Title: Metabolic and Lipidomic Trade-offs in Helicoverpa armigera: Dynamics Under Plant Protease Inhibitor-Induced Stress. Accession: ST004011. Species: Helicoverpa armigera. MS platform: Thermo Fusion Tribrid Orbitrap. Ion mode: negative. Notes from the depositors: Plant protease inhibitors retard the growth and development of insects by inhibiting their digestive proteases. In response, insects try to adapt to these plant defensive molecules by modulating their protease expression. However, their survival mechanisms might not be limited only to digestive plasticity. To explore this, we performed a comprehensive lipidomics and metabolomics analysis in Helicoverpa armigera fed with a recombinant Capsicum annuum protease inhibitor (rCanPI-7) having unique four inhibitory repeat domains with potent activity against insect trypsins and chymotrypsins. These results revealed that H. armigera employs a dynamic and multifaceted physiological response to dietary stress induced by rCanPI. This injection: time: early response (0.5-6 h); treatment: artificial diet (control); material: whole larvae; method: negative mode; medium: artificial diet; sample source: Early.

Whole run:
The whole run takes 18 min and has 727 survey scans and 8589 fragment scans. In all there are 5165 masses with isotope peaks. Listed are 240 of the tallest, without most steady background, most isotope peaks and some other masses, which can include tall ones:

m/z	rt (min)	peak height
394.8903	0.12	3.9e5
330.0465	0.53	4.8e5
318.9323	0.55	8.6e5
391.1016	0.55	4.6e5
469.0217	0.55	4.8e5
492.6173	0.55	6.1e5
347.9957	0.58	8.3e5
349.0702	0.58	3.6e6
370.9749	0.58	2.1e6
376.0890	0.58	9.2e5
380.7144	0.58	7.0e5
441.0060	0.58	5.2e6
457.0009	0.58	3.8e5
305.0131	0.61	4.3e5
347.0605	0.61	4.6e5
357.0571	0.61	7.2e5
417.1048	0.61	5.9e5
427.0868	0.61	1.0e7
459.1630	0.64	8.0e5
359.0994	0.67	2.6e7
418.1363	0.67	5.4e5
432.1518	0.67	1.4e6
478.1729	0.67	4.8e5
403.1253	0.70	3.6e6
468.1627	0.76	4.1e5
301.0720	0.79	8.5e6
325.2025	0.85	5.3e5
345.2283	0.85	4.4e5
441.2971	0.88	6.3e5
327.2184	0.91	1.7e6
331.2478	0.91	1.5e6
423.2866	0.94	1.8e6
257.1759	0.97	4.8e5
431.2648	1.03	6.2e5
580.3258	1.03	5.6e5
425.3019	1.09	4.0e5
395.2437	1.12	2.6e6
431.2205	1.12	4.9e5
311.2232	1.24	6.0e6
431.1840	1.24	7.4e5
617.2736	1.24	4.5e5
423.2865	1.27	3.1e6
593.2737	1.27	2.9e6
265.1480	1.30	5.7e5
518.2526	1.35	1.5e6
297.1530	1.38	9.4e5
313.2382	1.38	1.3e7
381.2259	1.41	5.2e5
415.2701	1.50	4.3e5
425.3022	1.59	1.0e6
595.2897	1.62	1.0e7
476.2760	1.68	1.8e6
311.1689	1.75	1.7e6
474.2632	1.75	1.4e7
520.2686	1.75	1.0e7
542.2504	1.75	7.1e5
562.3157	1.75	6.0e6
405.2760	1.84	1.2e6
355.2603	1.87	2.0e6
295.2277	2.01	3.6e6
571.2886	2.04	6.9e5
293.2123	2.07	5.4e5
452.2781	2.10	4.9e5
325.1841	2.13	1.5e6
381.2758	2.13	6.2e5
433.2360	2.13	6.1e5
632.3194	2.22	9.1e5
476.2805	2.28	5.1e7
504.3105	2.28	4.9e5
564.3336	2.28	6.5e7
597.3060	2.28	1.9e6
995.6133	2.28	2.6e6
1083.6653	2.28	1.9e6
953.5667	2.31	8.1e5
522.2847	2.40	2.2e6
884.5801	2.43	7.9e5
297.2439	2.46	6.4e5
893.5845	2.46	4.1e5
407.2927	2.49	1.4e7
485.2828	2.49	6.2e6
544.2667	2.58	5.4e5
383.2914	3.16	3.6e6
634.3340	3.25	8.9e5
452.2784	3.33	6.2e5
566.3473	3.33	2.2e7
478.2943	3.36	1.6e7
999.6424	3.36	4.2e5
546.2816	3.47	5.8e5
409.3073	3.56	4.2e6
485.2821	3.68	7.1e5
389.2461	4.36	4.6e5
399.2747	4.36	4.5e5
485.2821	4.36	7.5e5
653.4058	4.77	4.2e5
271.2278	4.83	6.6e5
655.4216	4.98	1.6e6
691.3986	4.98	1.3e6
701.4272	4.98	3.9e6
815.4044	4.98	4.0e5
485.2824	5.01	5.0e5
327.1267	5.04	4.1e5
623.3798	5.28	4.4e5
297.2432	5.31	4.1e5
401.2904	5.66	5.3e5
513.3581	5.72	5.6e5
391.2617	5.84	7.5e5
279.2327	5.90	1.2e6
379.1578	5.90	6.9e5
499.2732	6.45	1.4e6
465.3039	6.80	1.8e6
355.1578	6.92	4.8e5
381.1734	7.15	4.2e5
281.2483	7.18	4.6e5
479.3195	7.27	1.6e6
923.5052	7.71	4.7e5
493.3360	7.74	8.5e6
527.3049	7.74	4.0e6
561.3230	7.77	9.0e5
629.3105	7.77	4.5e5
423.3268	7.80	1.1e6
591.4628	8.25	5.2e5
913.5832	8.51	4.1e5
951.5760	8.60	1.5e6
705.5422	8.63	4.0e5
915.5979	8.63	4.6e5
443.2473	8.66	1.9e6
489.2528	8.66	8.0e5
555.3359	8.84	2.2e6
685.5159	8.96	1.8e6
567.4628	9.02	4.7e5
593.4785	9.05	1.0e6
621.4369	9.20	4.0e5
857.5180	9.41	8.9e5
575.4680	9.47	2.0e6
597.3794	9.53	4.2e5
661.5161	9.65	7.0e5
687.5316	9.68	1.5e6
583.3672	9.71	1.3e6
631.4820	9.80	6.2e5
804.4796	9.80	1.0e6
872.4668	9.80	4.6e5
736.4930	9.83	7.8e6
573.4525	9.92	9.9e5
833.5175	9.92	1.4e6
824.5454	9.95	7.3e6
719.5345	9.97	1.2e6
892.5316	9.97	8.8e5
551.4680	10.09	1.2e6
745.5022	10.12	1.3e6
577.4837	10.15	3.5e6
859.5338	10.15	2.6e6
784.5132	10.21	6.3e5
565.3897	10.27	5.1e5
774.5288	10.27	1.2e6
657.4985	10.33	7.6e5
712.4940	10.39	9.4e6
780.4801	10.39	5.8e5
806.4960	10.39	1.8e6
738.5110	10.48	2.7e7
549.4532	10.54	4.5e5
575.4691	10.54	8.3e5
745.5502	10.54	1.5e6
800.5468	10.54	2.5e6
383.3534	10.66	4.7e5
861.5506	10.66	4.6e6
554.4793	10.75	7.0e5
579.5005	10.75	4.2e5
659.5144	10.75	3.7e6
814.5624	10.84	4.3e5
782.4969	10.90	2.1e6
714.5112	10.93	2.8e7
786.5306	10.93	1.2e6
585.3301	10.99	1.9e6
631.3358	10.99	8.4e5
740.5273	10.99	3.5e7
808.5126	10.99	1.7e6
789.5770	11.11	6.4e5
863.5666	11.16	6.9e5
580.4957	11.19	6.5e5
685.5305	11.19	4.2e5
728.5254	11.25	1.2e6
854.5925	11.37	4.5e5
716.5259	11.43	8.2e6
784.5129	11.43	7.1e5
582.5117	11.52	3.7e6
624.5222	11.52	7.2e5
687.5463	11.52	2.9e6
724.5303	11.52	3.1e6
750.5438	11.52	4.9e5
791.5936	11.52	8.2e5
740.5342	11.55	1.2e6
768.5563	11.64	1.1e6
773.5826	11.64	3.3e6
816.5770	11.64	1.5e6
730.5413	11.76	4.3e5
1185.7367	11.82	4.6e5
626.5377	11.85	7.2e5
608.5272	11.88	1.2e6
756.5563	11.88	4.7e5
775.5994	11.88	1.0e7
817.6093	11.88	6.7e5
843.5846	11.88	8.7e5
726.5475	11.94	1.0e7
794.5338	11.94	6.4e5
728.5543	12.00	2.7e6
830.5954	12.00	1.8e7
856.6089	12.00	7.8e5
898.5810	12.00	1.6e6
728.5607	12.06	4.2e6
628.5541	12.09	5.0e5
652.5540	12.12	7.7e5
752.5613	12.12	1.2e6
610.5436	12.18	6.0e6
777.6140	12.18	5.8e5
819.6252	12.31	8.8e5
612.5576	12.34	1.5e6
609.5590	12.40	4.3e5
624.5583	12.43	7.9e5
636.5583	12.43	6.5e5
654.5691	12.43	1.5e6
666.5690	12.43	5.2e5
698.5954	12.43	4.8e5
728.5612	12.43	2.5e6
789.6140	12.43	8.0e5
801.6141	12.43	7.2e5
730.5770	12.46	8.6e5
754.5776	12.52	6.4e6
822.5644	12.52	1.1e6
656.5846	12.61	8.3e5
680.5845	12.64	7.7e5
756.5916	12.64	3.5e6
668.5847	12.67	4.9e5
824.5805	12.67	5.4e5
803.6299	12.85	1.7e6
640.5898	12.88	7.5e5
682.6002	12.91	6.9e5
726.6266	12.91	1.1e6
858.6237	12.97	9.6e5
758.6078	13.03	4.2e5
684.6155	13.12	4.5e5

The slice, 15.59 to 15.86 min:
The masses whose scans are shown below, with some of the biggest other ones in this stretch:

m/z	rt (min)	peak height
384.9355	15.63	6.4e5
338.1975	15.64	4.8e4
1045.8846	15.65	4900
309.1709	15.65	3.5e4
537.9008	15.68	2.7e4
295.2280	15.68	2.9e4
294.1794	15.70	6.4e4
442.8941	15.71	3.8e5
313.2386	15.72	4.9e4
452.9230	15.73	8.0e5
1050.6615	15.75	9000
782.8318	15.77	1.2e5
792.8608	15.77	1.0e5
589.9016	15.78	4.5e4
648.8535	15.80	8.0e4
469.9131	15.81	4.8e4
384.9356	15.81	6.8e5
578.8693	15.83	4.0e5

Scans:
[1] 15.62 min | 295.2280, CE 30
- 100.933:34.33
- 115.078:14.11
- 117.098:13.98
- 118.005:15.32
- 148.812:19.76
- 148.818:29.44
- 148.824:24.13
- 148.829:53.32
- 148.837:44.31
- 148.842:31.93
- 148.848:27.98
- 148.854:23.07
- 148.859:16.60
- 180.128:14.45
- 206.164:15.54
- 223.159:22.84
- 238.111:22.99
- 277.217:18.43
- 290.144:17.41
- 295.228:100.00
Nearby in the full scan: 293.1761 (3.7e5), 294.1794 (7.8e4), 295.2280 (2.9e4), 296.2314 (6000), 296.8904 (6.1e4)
Ion formula probably C18H31O3-. This scan alone may not settle the call. Some main peaks are unassigned, so the spectrum may be mixed.

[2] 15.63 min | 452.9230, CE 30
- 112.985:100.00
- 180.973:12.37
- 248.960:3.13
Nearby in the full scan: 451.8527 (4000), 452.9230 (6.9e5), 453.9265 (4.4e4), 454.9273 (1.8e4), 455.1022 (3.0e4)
Likely salt cluster ion: C7H7O14Na6-.

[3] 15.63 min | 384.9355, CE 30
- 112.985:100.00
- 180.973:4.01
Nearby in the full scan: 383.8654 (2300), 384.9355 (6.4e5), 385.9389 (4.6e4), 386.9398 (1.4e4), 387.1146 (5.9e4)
Likely salt cluster ion: C6O6F9Na2-.

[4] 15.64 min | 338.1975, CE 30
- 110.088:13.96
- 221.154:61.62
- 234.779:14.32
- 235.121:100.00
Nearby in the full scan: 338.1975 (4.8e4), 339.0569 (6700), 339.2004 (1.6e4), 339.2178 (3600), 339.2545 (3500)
Ion formula probably C18H28NO5-.
Annotated peaks: 221.154 C14H21O2- (loss of C4H7NO3); 235.121 C13H17NO3-•

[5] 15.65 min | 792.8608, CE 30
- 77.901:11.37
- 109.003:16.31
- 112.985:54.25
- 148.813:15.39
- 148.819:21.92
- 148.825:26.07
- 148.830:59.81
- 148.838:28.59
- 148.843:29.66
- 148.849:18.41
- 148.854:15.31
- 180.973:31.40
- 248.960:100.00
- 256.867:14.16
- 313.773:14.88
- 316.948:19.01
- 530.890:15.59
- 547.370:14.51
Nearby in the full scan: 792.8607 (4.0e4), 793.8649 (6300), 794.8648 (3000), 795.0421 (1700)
Likely salt cluster ion: C12O12F18Na5-.

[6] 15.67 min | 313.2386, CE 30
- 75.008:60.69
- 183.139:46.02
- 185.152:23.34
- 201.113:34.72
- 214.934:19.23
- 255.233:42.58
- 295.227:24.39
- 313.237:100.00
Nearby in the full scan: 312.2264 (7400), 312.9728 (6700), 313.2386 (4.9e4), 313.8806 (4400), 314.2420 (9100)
Likely the lipid FA 18:1;O2 (C18H34O4, [M-H]-).
Annotated peaks: 75.008 C2H3O3-; 183.139 C11H19O2- (loss of C7H14O2); 201.113 C10H17O4- (loss of C8H16); 255.233 C16H31O2- (loss of C2H2O2); 295.227 C18H31O3- (loss of H2O); 313.237 C18H33O4- precursor

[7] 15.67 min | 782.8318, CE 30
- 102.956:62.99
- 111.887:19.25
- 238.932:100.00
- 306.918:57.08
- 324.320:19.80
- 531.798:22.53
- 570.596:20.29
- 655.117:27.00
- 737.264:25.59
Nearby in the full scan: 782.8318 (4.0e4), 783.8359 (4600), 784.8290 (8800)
Likely salt cluster ion: C11H11O22ClNa11-. This scan alone may not settle the call.

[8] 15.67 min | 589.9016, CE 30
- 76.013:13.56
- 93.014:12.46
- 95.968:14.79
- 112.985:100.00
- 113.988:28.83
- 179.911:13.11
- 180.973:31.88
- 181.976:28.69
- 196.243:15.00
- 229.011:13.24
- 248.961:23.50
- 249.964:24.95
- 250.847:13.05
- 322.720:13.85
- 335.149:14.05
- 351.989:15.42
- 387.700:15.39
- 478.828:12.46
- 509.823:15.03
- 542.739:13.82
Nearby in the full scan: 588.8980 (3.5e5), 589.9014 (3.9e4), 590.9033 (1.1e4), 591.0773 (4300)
Likely inorganic or metal-containing ion.

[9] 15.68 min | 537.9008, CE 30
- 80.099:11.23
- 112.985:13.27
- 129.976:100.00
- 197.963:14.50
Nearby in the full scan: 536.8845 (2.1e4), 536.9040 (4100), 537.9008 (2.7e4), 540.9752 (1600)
Likely inorganic or metal-containing ion.

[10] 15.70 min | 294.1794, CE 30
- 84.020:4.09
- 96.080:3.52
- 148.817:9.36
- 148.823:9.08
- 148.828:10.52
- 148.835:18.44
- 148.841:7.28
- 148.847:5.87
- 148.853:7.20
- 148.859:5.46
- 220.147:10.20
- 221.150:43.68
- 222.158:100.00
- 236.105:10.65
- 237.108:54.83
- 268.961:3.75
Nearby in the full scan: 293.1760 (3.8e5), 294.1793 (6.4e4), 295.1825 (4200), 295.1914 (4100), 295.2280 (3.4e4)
Composition C17H25O4-; not identified further. What was isolated is the M+1 isotope of that ion.

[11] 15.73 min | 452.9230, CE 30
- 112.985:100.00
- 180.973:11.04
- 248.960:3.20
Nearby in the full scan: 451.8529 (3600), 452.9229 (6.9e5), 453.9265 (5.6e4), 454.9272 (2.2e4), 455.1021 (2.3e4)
Likely salt cluster ion: C7H7O14Na6-.

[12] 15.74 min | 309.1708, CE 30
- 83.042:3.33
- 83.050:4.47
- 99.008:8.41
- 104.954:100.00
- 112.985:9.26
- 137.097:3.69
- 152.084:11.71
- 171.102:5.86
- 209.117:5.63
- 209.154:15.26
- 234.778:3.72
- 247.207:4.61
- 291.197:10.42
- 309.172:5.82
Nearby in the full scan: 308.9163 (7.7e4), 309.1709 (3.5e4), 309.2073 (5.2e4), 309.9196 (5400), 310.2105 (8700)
Ion formula probably C17H25O5-. The call may need more than this one scan. Some main peaks are unassigned, so the spectrum may be mixed. The spectrum may be mixed.

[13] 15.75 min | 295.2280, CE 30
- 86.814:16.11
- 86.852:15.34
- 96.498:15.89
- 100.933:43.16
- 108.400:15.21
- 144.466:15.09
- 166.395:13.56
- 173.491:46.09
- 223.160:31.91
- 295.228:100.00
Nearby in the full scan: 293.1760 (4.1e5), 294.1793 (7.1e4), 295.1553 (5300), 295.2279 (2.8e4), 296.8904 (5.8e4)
Ion formula probably C18H31O3-. This scan alone may not settle the call. Some main peaks are unassigned, so the spectrum may be mixed.

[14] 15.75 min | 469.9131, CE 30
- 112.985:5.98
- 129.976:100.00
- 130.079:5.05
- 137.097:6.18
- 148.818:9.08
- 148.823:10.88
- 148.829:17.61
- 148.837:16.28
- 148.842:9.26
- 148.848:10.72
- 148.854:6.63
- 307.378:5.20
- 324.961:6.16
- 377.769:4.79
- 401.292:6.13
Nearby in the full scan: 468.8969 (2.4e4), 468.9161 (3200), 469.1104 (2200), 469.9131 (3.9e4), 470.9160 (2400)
Likely inorganic or metal-containing ion.

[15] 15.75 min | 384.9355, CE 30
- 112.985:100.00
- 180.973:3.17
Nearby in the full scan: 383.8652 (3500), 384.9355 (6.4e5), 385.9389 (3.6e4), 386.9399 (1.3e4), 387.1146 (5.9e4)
Likely salt cluster ion: C6O6F9Na2-.

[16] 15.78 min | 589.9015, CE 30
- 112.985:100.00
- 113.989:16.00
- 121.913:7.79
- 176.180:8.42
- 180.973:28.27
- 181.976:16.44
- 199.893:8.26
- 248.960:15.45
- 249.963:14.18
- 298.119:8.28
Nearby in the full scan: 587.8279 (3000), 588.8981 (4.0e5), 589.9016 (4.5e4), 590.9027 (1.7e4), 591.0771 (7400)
Likely inorganic or metal-containing ion.

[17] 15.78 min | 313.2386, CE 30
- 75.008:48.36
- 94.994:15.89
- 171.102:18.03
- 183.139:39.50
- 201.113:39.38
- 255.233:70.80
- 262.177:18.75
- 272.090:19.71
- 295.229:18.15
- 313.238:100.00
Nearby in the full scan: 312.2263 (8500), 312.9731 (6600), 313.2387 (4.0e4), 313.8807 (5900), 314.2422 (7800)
Likely the lipid FA 18:1;O2 (C18H34O4, [M-H]-).
Annotated peaks: 75.008 C2H3O3-; 171.102 C9H15O3- (loss of C9H18O); 183.139 C11H19O2- (loss of C7H14O2); 201.113 C10H17O4- (loss of C8H16); 255.233 C16H31O2- (loss of C2H2O2); 295.229 C18H31O3- (loss of H2O); 313.238 C18H33O4- precursor

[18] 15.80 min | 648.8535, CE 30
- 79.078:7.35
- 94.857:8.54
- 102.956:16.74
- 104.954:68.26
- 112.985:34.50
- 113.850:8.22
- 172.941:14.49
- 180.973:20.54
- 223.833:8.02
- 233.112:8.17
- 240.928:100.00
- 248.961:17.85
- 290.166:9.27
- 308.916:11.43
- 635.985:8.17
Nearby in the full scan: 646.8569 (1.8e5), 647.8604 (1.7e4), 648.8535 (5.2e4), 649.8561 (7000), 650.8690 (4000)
Likely inorganic or metal-containing ion.

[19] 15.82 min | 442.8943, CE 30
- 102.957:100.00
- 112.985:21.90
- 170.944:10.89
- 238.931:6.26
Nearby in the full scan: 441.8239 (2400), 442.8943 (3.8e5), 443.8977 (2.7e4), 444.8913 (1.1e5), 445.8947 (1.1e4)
Likely inorganic or metal-containing ion.

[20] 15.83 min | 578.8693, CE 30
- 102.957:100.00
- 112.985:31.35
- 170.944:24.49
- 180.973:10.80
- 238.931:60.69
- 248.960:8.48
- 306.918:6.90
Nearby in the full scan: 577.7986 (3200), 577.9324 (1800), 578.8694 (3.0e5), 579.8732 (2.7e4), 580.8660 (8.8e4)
Likely inorganic or metal-containing ion.

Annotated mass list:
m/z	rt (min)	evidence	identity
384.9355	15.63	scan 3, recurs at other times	probably a salt cluster ion (perhaps background, or a peak's tail)
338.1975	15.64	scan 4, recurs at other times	tentatively C18H28NO5- (perhaps background, or a peak's tail)
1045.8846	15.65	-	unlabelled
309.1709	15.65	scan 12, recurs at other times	tentatively C17H25O5- (the spectrum may be mixed) (perhaps background, or a peak's tail)
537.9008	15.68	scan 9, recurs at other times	probably an inorganic or metal-containing ion (perhaps background, or a peak's tail)
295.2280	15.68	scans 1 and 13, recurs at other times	tentatively C18H31O3- (the spectrum may be mixed) (perhaps background, or a peak's tail)
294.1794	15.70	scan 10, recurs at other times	perhaps an isotope peak of C17H25O4- (perhaps background, or a peak's tail)
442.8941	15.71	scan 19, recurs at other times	probably an inorganic or metal-containing ion (perhaps background, or a peak's tail)
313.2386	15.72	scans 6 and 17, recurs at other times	likely FA 18:1;O2, C18H34O4 [M-H]- (perhaps background, or a peak's tail)
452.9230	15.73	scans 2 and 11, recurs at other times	probably a salt cluster ion (perhaps background, or a peak's tail)
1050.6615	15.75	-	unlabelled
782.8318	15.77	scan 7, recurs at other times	probably a salt cluster ion (perhaps background, or a peak's tail)
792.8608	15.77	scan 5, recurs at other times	probably a salt cluster ion (perhaps background, or a peak's tail)
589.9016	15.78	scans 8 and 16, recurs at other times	probably an inorganic or metal-containing ion (perhaps background, or a peak's tail)
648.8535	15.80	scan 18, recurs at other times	probably an inorganic or metal-containing ion (perhaps background, or a peak's tail)
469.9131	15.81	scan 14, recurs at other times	probably an inorganic or metal-containing ion (perhaps background, or a peak's tail)
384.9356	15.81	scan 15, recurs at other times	probably a salt cluster ion (perhaps background, or a peak's tail)
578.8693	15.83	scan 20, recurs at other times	probably an inorganic or metal-containing ion (perhaps background, or a peak's tail)